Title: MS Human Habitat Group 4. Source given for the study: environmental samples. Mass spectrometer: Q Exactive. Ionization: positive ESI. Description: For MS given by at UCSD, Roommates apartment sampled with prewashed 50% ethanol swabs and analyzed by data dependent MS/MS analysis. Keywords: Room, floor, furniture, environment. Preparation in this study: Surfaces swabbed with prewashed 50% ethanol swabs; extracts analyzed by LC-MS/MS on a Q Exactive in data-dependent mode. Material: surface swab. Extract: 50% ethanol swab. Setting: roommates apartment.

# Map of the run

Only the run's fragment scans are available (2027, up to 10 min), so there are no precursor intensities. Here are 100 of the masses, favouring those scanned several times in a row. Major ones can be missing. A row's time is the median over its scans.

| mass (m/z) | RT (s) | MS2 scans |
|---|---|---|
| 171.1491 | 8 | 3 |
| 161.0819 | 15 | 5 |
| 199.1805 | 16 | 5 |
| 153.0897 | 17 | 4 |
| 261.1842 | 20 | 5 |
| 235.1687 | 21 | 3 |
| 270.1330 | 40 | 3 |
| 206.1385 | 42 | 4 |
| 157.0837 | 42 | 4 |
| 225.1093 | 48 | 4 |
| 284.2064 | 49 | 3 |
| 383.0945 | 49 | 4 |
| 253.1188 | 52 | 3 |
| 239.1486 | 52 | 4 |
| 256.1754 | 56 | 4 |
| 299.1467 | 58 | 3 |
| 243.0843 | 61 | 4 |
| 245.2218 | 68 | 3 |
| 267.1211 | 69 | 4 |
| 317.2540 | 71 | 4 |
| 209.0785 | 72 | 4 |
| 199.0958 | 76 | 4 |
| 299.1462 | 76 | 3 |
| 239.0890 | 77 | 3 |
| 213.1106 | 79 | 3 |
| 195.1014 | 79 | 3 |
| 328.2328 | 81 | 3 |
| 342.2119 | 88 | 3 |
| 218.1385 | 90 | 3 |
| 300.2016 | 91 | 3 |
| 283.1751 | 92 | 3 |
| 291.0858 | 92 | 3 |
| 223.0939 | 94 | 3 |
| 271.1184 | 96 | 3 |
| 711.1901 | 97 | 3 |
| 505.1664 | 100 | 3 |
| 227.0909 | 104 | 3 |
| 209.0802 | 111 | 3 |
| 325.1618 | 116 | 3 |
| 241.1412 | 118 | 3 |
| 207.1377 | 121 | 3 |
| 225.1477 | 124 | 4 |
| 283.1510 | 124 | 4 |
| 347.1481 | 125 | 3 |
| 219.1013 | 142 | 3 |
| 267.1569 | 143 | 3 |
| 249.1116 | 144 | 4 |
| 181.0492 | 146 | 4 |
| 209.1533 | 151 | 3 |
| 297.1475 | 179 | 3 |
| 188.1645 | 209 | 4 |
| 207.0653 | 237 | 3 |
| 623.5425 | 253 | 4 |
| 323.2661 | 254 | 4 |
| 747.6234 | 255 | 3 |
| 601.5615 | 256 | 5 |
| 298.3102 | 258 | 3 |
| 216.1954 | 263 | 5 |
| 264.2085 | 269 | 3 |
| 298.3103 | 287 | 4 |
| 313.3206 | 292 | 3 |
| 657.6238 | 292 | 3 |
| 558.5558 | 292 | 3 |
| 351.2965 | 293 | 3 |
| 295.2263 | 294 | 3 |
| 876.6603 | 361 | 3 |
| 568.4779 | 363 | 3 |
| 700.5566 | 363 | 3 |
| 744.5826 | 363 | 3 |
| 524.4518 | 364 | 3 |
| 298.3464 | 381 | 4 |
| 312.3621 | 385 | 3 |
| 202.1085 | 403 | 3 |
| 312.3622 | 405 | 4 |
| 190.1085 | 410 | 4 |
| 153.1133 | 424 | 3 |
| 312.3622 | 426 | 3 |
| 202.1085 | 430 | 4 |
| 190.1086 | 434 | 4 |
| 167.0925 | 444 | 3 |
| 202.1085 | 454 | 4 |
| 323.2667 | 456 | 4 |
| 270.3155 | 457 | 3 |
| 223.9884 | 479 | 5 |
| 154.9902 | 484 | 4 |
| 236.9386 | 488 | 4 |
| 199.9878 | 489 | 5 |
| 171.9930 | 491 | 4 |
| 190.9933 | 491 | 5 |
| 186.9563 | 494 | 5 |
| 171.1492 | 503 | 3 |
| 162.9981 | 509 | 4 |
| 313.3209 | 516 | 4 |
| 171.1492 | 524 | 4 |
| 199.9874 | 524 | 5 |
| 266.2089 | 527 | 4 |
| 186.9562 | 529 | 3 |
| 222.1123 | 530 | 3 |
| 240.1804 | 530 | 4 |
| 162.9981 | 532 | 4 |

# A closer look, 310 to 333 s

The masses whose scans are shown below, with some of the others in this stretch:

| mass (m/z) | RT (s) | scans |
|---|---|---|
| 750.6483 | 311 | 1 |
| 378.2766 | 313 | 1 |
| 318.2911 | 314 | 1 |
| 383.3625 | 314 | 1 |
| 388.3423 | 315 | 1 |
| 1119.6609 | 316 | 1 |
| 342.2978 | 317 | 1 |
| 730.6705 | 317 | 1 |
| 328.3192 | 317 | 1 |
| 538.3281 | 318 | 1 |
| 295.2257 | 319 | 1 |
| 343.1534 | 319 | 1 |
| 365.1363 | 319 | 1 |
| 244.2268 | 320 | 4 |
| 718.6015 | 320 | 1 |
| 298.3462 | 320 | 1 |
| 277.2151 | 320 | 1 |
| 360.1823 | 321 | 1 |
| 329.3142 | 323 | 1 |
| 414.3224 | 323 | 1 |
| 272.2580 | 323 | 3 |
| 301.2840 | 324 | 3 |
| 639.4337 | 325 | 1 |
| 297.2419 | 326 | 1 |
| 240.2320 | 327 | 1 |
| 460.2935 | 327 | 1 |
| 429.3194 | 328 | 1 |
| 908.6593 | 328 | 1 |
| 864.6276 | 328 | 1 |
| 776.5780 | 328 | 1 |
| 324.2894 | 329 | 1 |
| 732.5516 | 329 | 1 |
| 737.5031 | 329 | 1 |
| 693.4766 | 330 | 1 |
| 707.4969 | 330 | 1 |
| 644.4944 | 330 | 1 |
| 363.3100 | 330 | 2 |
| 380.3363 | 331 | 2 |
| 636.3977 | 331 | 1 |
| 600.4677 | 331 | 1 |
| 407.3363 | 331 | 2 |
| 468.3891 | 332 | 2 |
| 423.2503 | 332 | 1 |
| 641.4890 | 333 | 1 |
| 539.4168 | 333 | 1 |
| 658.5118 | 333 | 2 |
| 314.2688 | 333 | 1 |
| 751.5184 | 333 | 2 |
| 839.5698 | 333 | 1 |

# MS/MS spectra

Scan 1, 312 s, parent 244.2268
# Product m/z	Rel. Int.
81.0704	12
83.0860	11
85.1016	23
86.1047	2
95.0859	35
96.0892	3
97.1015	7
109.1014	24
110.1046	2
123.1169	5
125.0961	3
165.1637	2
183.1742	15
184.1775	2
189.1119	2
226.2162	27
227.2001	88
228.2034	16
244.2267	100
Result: Tentatively N-(3-hydroxypropyl)undecanamide, CCCCCCCCCCC(=O)NCCCO or a related isomer (C14H29NO2, [M+H]+). Likely class: Organonitrogen compounds.
Peak formulas, by exact mass: 244.2267 = C14H30NO2+ (precursor); 227.2001 = C14H27O2+; 226.2162 = C14H28NO+; 183.1742 = C12H23O+; 123.1169 = C9H15+; 109.1014 = C8H13+; 97.1015 = C7H13+; 95.0859 = C7H11+; 85.1016 = C6H13+; 83.0860 = C6H11+; 81.0704 = C6H9+

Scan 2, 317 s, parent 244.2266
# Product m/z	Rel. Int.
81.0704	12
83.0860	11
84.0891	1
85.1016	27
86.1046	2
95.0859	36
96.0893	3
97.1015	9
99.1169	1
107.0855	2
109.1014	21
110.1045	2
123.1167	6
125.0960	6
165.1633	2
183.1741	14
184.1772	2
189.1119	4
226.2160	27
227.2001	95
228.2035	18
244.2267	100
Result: Tentatively N-(3-hydroxypropyl)undecanamide, CCCCCCCCCCC(=O)NCCCO or a related isomer (C14H29NO2, [M+H]+).
Peak formulas, by exact mass: 244.2267 = C14H30NO2+ (precursor); 227.2001 = C14H27O2+; 226.2160 = C14H28NO+; 183.1741 = C12H23O+; 125.0960 = C8H13O+; 123.1167 = C9H15+; 109.1014 = C8H13+; 97.1015 = C7H13+; 95.0859 = C7H11+; 85.1016 = C6H13+; 83.0860 = C6H11+; 81.0704 = C6H9+

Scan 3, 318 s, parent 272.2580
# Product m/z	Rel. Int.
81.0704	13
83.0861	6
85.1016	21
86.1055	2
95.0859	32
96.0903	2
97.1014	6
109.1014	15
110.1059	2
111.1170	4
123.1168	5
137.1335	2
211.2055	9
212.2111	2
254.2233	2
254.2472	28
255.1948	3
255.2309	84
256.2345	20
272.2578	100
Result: Tentatively Myristoyl Ethanolamide, CCCCCCCCCCCCCC(=O)NCCO or a related isomer (C16H33NO2, [M+H]+). Likely class: Organonitrogen compounds.
Peak formulas, by exact mass: 272.2578 = C16H34NO2+ (precursor); 254.2472 = C16H32NO+; 211.2055 = C14H27O+; 123.1168 = C9H15+; 111.1170 = C8H15+; 109.1014 = C8H13+; 97.1014 = C7H13+; 95.0859 = C7H11+; 85.1016 = C6H13+; 83.0861 = C6H11+; 81.0704 = C6H9+

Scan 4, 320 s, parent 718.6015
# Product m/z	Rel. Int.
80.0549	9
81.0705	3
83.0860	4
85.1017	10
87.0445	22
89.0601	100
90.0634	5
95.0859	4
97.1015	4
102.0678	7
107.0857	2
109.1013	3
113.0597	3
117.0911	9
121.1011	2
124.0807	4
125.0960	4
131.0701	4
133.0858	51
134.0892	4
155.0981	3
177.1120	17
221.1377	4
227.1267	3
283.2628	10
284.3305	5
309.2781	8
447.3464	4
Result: Fragments with one fitting formula: 133.0858 C6H13O3+, 117.0911 C6H13O2+, 89.0601 C4H9O2+, 87.0445 C4H7O2+, 85.1017 C6H13+.

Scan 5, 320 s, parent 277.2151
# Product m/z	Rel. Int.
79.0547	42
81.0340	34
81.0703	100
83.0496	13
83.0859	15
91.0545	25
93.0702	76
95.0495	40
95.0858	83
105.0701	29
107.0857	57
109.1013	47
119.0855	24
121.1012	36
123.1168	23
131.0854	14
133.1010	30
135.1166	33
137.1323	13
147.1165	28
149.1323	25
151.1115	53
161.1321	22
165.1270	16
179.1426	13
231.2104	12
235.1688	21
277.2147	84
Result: Ion formula C18H29O2+; adduct and structure open.
Peak formulas, by exact mass: 277.2147 = C18H29O2+ (precursor); 235.1688 = C15H23O2+; 231.2104 = C17H27+; 179.1426 = C12H19O+; 165.1270 = C11H17O+; 161.1321 = C12H17+; 151.1115 = C10H15O+; 149.1323 = C11H17+; 147.1165 = C11H15+; 137.1323 = C10H17+; 135.1166 = C10H15+; 133.1010 = C10H13+; 131.0854 = C10H11+; 123.1168 = C9H15+; 121.1012 = C9H13+; 119.0855 = C9H11+; 109.1013 = C8H13+; 107.0857 = C8H11+; 105.0701 = C8H9+; 95.0858 = C7H11+; 95.0495 = C6H7O+; 93.0702 = C7H9+; 91.0545 = C7H7+; 83.0859 = C6H11+; 83.0496 = C5H7O+; 81.0703 = C6H9+; 81.0340 = C5H5O+; 79.0547 = C6H7+

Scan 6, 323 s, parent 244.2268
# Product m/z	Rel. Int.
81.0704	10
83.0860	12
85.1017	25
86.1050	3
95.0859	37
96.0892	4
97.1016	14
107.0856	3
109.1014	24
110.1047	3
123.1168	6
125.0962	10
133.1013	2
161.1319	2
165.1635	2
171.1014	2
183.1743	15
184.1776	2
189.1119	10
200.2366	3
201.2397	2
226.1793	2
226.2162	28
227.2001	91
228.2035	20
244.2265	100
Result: Tentatively N-(3-hydroxypropyl)undecanamide, CCCCCCCCCCC(=O)NCCCO or a related isomer (C14H29NO2, [M+H]+). Likely class: Organonitrogen compounds.
Peak formulas, by exact mass: 244.2265 = C14H30NO2+ (precursor); 227.2001 = C14H27O2+; 226.2162 = C14H28NO+; 183.1743 = C12H23O+; 125.0962 = C8H13O+; 123.1168 = C9H15+; 109.1014 = C8H13+; 97.1016 = C7H13+; 95.0859 = C7H11+; 85.1017 = C6H13+; 83.0860 = C6H11+; 81.0704 = C6H9+

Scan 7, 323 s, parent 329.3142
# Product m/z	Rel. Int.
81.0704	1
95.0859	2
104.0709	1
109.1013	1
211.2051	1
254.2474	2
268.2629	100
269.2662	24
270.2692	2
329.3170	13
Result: Tentatively N,N-dimethyl-3-(tetradecanoylamino)propan-1-amine oxide, CCCCCCCCCCCCCC(=O)NCCC[N+](C)(C)[O-] or a related isomer (C19H40N2O2, [M+H]+).
Peak formulas, by exact mass: 329.3170 = C19H41N2O2+ (precursor); 268.2629 = C17H34NO+

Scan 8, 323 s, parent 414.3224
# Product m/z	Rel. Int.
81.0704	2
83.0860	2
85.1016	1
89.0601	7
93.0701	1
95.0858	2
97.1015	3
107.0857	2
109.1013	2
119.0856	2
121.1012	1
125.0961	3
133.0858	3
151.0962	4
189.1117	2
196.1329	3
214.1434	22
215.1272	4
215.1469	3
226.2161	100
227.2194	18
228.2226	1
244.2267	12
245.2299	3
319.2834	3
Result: Likely formula C23H43NO5 ([M+H]+, ion C23H44NO5+). Likely class: Fatty Acyls.
Chance of each structure for C23H43NO5 [M+H]+: CCCCCCCCCCCC(=O)NCCOC(=O)CCCCCCCC(=O)O (in silico), p=13%; not listed, p=87%
Peak formulas, by exact mass: 244.2267 = C14H30NO2+; 226.2161 = C14H28NO+; 214.1434 = C11H20NO3+; 151.0962 = C6H15O4+

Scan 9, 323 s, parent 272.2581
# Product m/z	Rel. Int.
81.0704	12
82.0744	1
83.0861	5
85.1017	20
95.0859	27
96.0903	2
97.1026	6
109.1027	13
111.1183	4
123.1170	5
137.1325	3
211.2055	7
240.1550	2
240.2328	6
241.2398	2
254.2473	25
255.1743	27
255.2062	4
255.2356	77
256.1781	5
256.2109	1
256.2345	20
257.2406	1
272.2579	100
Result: Ion formula C16H34NO2+; adduct and structure open. A better scan would help confirm this.

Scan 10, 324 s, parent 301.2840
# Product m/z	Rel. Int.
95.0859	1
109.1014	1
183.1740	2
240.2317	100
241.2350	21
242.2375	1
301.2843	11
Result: [M+H]+ of C17H36N2O2; probably lauramidopropyl dimethylamine oxide, CCCCCCCCCCCC(=O)NCCC[N+](C)(C)[O-] or a near isomer. Likely class: Fatty Acyls.
Peak formulas, by exact mass: 301.2843 = C17H37N2O2+ (precursor); 240.2317 = C15H30NO+

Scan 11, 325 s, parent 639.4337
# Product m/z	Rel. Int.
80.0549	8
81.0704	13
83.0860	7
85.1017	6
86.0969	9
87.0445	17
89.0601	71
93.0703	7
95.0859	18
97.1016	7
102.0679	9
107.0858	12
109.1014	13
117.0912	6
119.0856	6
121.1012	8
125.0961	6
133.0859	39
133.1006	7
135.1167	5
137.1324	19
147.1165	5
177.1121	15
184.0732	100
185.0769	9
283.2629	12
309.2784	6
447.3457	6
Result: Fragments with one fitting formula: 147.1165 C11H15+, 137.1324 C10H17+, 133.1006 C10H13+, 133.0859 C6H13O3+, 125.0961 C8H13O+, 121.1012 C9H13+, 119.0856 C9H11+, 117.0912 C6H13O2+, 109.1014 C8H13+, 107.0858 C8H11+, 97.1016 C7H13+, 95.0859 C7H11+, 93.0703 C7H9+, 89.0601 C4H9O2+, 87.0445 C4H7O2+, 86.0969 C5H12N+, 85.1017 C6H13+, 83.0860 C6H11+, 81.0704 C6H9+. Candidate ion formulas, none certain: C31H64N2O9P+ 0.14.

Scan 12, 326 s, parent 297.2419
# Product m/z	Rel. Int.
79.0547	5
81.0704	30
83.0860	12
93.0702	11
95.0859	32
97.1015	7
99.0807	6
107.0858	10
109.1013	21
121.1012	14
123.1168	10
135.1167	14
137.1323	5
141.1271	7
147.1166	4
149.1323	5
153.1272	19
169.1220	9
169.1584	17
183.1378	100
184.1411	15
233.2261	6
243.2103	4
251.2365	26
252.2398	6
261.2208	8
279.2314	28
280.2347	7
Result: Ion formula C18H33O3+; adduct and structure open.
Peak formulas, by exact mass: 279.2314 = C18H31O2+; 261.2208 = C18H29O+; 251.2365 = C17H31O+; 243.2103 = C18H27+; 233.2261 = C17H29+; 183.1378 = C11H19O2+; 169.1584 = C11H21O+; 169.1220 = C10H17O2+; 153.1272 = C10H17O+; 149.1323 = C11H17+; 147.1166 = C11H15+; 141.1271 = C9H17O+; 137.1323 = C10H17+; 135.1167 = C10H15+; 123.1168 = C9H15+; 121.1012 = C9H13+; 109.1013 = C8H13+; 107.0858 = C8H11+; 99.0807 = C6H11O+; 97.1015 = C7H13+; 95.0859 = C7H11+; 93.0702 = C7H9+; 83.0860 = C6H11+; 81.0704 = C6H9+; 79.0547 = C6H7+

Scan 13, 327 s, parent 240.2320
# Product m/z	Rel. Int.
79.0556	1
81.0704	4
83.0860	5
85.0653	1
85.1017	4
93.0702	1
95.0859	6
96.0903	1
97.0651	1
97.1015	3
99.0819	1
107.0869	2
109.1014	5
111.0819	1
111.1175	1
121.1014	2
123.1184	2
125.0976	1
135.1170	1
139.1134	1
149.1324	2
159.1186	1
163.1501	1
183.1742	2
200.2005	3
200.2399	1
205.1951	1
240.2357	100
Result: Losses from the precursor: H2O + NH3 to 205.1951. Candidate ion formulas, none certain: C15H30NO+ 0.88. If C15H30NO+: assigned ions: 205.1951 C15H25+, 200.2005 C12H26NO+, 183.1742 C12H23O+, 121.1014 C9H13+, 111.1175 C8H15+, 109.1014 C8H13+, 97.1015 C7H13+, 97.0651 C6H9O+, 95.0859 C7H11+, 93.0702 C7H9+, 85.1017 C6H13+, 85.0653 C5H9O+, 83.0860 C6H11+, 81.0704 C6H9+.

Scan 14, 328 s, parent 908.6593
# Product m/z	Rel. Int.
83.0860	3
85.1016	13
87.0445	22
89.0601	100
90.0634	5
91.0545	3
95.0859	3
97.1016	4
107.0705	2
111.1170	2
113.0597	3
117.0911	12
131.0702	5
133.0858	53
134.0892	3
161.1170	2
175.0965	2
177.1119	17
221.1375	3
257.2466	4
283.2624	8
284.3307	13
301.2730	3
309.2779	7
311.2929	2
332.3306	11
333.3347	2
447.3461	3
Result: Fragments with one fitting formula: 133.0858 C6H13O3+, 117.0911 C6H13O2+, 89.0601 C4H9O2+, 87.0445 C4H7O2+, 85.1016 C6H13+.

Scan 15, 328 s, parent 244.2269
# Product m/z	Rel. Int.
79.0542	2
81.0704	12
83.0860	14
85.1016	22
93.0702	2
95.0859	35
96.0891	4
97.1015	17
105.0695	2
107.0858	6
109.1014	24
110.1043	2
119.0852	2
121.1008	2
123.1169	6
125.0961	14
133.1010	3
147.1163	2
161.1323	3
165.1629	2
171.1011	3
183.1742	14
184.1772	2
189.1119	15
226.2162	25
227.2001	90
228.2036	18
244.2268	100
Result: Tentatively N-(3-hydroxypropyl)undecanamide, CCCCCCCCCCC(=O)NCCCO or a related isomer (C14H29NO2, [M+H]+). Likely class: Organonitrogen compounds.
Peak formulas, by exact mass: 244.2268 = C14H30NO2+ (precursor); 227.2001 = C14H27O2+; 226.2162 = C14H28NO+; 183.1742 = C12H23O+; 125.0961 = C8H13O+; 123.1169 = C9H15+; 109.1014 = C8H13+; 107.0858 = C8H11+; 97.1015 = C7H13+; 95.0859 = C7H11+; 85.1016 = C6H13+; 83.0860 = C6H11+; 81.0704 = C6H9+

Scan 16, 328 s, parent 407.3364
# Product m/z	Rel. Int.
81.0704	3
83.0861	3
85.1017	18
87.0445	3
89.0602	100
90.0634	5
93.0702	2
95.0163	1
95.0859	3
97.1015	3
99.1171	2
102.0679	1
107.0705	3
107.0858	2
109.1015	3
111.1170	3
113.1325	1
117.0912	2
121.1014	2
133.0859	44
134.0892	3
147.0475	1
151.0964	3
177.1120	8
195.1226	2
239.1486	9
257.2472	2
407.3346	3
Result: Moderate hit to Laureth-5, CCCCCCCCCCCCOCCOCCOCCOCCOCCO; C22H46O6 as [M+H]+. The formula is firmer than the structure. Chain, branch and double-bond positions are not determined.
Peak formulas, by exact mass: 407.3346 = C22H47O6+ (precursor); 239.1486 = C10H23O6+; 195.1226 = C8H19O5+; 151.0964 = C6H15O4+; 117.0912 = C6H13O2+; 113.1325 = C8H17+; 111.1170 = C8H15+; 99.1171 = C7H15+; 97.1015 = C7H13+; 85.1017 = C6H13+

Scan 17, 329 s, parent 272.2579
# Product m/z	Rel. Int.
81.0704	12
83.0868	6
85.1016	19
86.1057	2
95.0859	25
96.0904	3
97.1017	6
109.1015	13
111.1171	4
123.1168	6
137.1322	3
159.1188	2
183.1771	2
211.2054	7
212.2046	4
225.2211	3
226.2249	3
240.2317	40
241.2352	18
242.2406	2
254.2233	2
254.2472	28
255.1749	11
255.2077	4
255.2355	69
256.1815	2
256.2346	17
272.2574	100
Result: Ion formula C16H34NO2+; adduct and structure open. Likely class: Organonitrogen compounds. A better scan would help confirm this.
Peak formulas, by exact mass: 272.2574 = C16H34NO2+ (precursor); 254.2472 = C16H32NO+; 240.2317 = C15H30NO+; 225.2211 = C15H29O+; 211.2054 = C14H27O+; 137.1322 = C10H17+; 123.1168 = C9H15+; 111.1171 = C8H15+; 109.1015 = C8H13+; 97.1017 = C7H13+; 95.0859 = C7H11+; 85.1016 = C6H13+; 81.0704 = C6H9+

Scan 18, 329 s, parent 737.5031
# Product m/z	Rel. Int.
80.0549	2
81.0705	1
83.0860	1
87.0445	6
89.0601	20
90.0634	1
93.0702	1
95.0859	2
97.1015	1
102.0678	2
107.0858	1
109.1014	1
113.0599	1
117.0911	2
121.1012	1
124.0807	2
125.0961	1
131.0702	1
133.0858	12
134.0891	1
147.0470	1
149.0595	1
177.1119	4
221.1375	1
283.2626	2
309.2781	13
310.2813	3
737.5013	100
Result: Likely formula C36H74O13 ([M+Na]+, ion C36H74NaO13+). Likely class: Organooxygen compounds. This ion alone may not settle the call.
Peak formulas, by exact mass: 737.5013 = C36H74NaO13+ (precursor); 309.2781 = C20H37O2+; 283.2626 = C18H35O2+; 221.1375 = C10H21O5+; 177.1119 = C8H17O4+; 133.0858 = C6H13O3+; 131.0702 = C6H11O3+; 121.1012 = C9H13+; 117.0911 = C6H13O2+; 113.0599 = C6H9O2+; 109.1014 = C8H13+; 97.1015 = C7H13+; 95.0859 = C7H11+; 93.0702 = C7H9+; 89.0601 = C4H9O2+; 87.0445 = C4H7O2+; 83.0860 = C6H11+; 81.0705 = C6H9+

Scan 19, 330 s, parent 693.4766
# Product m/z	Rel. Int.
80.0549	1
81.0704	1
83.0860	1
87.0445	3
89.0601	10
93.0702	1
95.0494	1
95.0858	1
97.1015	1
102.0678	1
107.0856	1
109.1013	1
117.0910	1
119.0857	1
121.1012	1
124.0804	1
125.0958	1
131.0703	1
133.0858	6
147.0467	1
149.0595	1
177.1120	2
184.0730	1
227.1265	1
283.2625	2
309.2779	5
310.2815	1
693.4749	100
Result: Ion formula probably C34H70NaO12+. This ion alone may not settle the call.
Peak formulas, by exact mass: 693.4749 = C34H70NaO12+ (precursor); 309.2779 = C20H37O2+; 283.2625 = C18H35O2+; 177.1120 = C8H17O4+; 149.0595 = C9H9O2+; 133.0858 = C6H13O3+; 131.0703 = C6H11O3+; 125.0958 = C8H13O+; 121.1012 = C9H13+; 119.0857 = C9H11+; 117.0910 = C6H13O2+; 109.1013 = C8H13+; 107.0856 = C8H11+; 97.1015 = C7H13+; 95.0858 = C7H11+; 95.0494 = C6H7O+; 93.0702 = C7H9+; 89.0601 = C4H9O2+; 87.0445 = C4H7O2+; 83.0860 = C6H11+; 81.0704 = C6H9+

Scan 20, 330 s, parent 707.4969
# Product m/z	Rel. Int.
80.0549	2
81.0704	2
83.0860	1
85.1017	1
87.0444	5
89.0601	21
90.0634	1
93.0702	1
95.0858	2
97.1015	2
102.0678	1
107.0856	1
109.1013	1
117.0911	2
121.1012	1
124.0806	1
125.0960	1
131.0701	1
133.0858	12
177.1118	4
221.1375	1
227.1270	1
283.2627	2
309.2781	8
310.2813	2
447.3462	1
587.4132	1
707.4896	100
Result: Fragments with one fitting formula: 133.0858 C6H13O3+, 117.0911 C6H13O2+, 109.1013 C8H13+, 107.0856 C8H11+, 97.1015 C7H13+, 95.0858 C7H11+, 89.0601 C4H9O2+, 87.0444 C4H7O2+, 85.1017 C6H13+, 83.0860 C6H11+, 81.0704 C6H9+. Candidate ion formulas, none certain: C36H72N2O9P+ 0.19.

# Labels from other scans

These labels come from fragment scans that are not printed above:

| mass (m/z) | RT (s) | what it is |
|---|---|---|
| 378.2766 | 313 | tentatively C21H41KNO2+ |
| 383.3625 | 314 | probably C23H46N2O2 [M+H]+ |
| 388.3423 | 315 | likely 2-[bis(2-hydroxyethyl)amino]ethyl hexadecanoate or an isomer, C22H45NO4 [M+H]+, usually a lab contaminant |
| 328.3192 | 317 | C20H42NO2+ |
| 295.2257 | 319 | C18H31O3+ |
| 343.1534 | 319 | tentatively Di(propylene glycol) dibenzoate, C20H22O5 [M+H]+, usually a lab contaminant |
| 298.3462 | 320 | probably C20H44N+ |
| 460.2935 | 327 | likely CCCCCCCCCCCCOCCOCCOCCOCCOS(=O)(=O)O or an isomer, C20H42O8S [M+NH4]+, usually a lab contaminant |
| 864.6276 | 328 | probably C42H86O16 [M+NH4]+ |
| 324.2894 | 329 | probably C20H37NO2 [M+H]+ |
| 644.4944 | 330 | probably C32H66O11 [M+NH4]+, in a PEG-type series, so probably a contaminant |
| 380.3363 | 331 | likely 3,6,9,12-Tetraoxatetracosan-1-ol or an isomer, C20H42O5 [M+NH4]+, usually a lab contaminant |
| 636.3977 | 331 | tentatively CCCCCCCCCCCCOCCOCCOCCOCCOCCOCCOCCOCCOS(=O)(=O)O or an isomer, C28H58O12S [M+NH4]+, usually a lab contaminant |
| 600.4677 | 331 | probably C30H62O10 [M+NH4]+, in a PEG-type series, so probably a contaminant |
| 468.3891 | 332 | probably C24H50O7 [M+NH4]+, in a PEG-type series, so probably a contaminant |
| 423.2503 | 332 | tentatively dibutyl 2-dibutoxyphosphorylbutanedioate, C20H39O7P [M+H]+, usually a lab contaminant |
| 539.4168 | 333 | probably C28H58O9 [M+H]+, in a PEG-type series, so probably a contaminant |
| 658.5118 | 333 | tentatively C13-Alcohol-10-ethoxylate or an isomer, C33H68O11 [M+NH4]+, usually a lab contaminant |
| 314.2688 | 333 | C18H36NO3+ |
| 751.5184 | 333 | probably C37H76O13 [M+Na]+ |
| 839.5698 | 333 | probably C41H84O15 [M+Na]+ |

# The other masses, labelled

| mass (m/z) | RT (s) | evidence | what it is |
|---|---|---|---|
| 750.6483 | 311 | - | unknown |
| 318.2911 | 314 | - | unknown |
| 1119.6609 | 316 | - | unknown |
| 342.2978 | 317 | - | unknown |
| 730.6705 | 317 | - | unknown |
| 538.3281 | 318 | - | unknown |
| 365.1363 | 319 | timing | probably [M+Na]+ of the molecule that gives 343.1534 (tentatively Di(propylene glycol) dibenzoate), usually a lab contaminant |
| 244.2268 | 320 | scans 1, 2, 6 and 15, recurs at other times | tentatively N-(3-hydroxypropyl)undecanamide or an isomer, C14H29NO2 [M+H]+ (perhaps background, or a peak's tail) |
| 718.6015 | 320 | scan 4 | unknown |
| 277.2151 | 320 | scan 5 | C18H29O2+ |
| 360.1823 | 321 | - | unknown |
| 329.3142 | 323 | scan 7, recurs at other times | tentatively N,N-dimethyl-3-(tetradecanoylamino)propan-1-amine oxide or an isomer, C19H40N2O2 [M+H]+, usually a lab contaminant (perhaps background, or a peak's tail) |
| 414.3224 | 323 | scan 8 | probably C23H43NO5 [M+H]+ |
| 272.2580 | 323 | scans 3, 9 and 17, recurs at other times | tentatively Myristoyl Ethanolamide or an isomer, C16H33NO2 [M+H]+ (perhaps background, or a peak's tail) |
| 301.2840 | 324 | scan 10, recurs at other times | likely lauramidopropyl dimethylamine oxide or an isomer, C17H36N2O2 [M+H]+, usually a lab contaminant (perhaps background, or a peak's tail) |
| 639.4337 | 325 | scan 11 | unknown |
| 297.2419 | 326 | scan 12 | C18H33O3+ |
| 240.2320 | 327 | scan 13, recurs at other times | unknown (perhaps background, or a peak's tail) |
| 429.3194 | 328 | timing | probably [M+Na]+ of the molecule that gives 407.3363 (tentatively Laureth-5 or an isomer), usually a lab contaminant |
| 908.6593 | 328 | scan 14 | unknown |
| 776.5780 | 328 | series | probably an ethoxylated polymer, one of a series 44.026 Da apart in neutral mass |
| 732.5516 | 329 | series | probably an ethoxylated polymer, one of a series 44.026 Da apart in neutral mass |
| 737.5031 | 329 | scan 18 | probably C36H74O13 [M+Na]+ |
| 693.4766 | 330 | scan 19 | tentatively C34H70NaO12+ |
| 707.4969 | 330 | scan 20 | unknown |
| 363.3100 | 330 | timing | probably [M+H]+ of the molecule that gives 380.3363 (likely 3,6,9,12-Tetraoxatetracosan-1-ol or an isomer), usually a lab contaminant |
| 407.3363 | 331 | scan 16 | tentatively Laureth-5 or an isomer, C22H46O6 [M+H]+, usually a lab contaminant |
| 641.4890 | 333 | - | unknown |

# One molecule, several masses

- At 319 s, 2 masses probably come from one molecule, tentatively Di(propylene glycol) dibenzoate (C20H22O5), usually a lab contaminant: 343.1534 [M+H]+ and 365.1363 [M+Na]+.
- At 331 s, 2 masses probably come from one molecule, likely 3,6,9,12-Tetraoxatetracosan-1-ol or an isomer (C20H42O5), usually a lab contaminant: 380.3363 [M+NH4]+ and 363.3100 [M+H]+.
- At 331 s, 2 masses probably come from one molecule, tentatively Laureth-5 or an isomer (C22H46O6), usually a lab contaminant: 407.3363 [M+H]+ and 429.3194 [M+Na]+.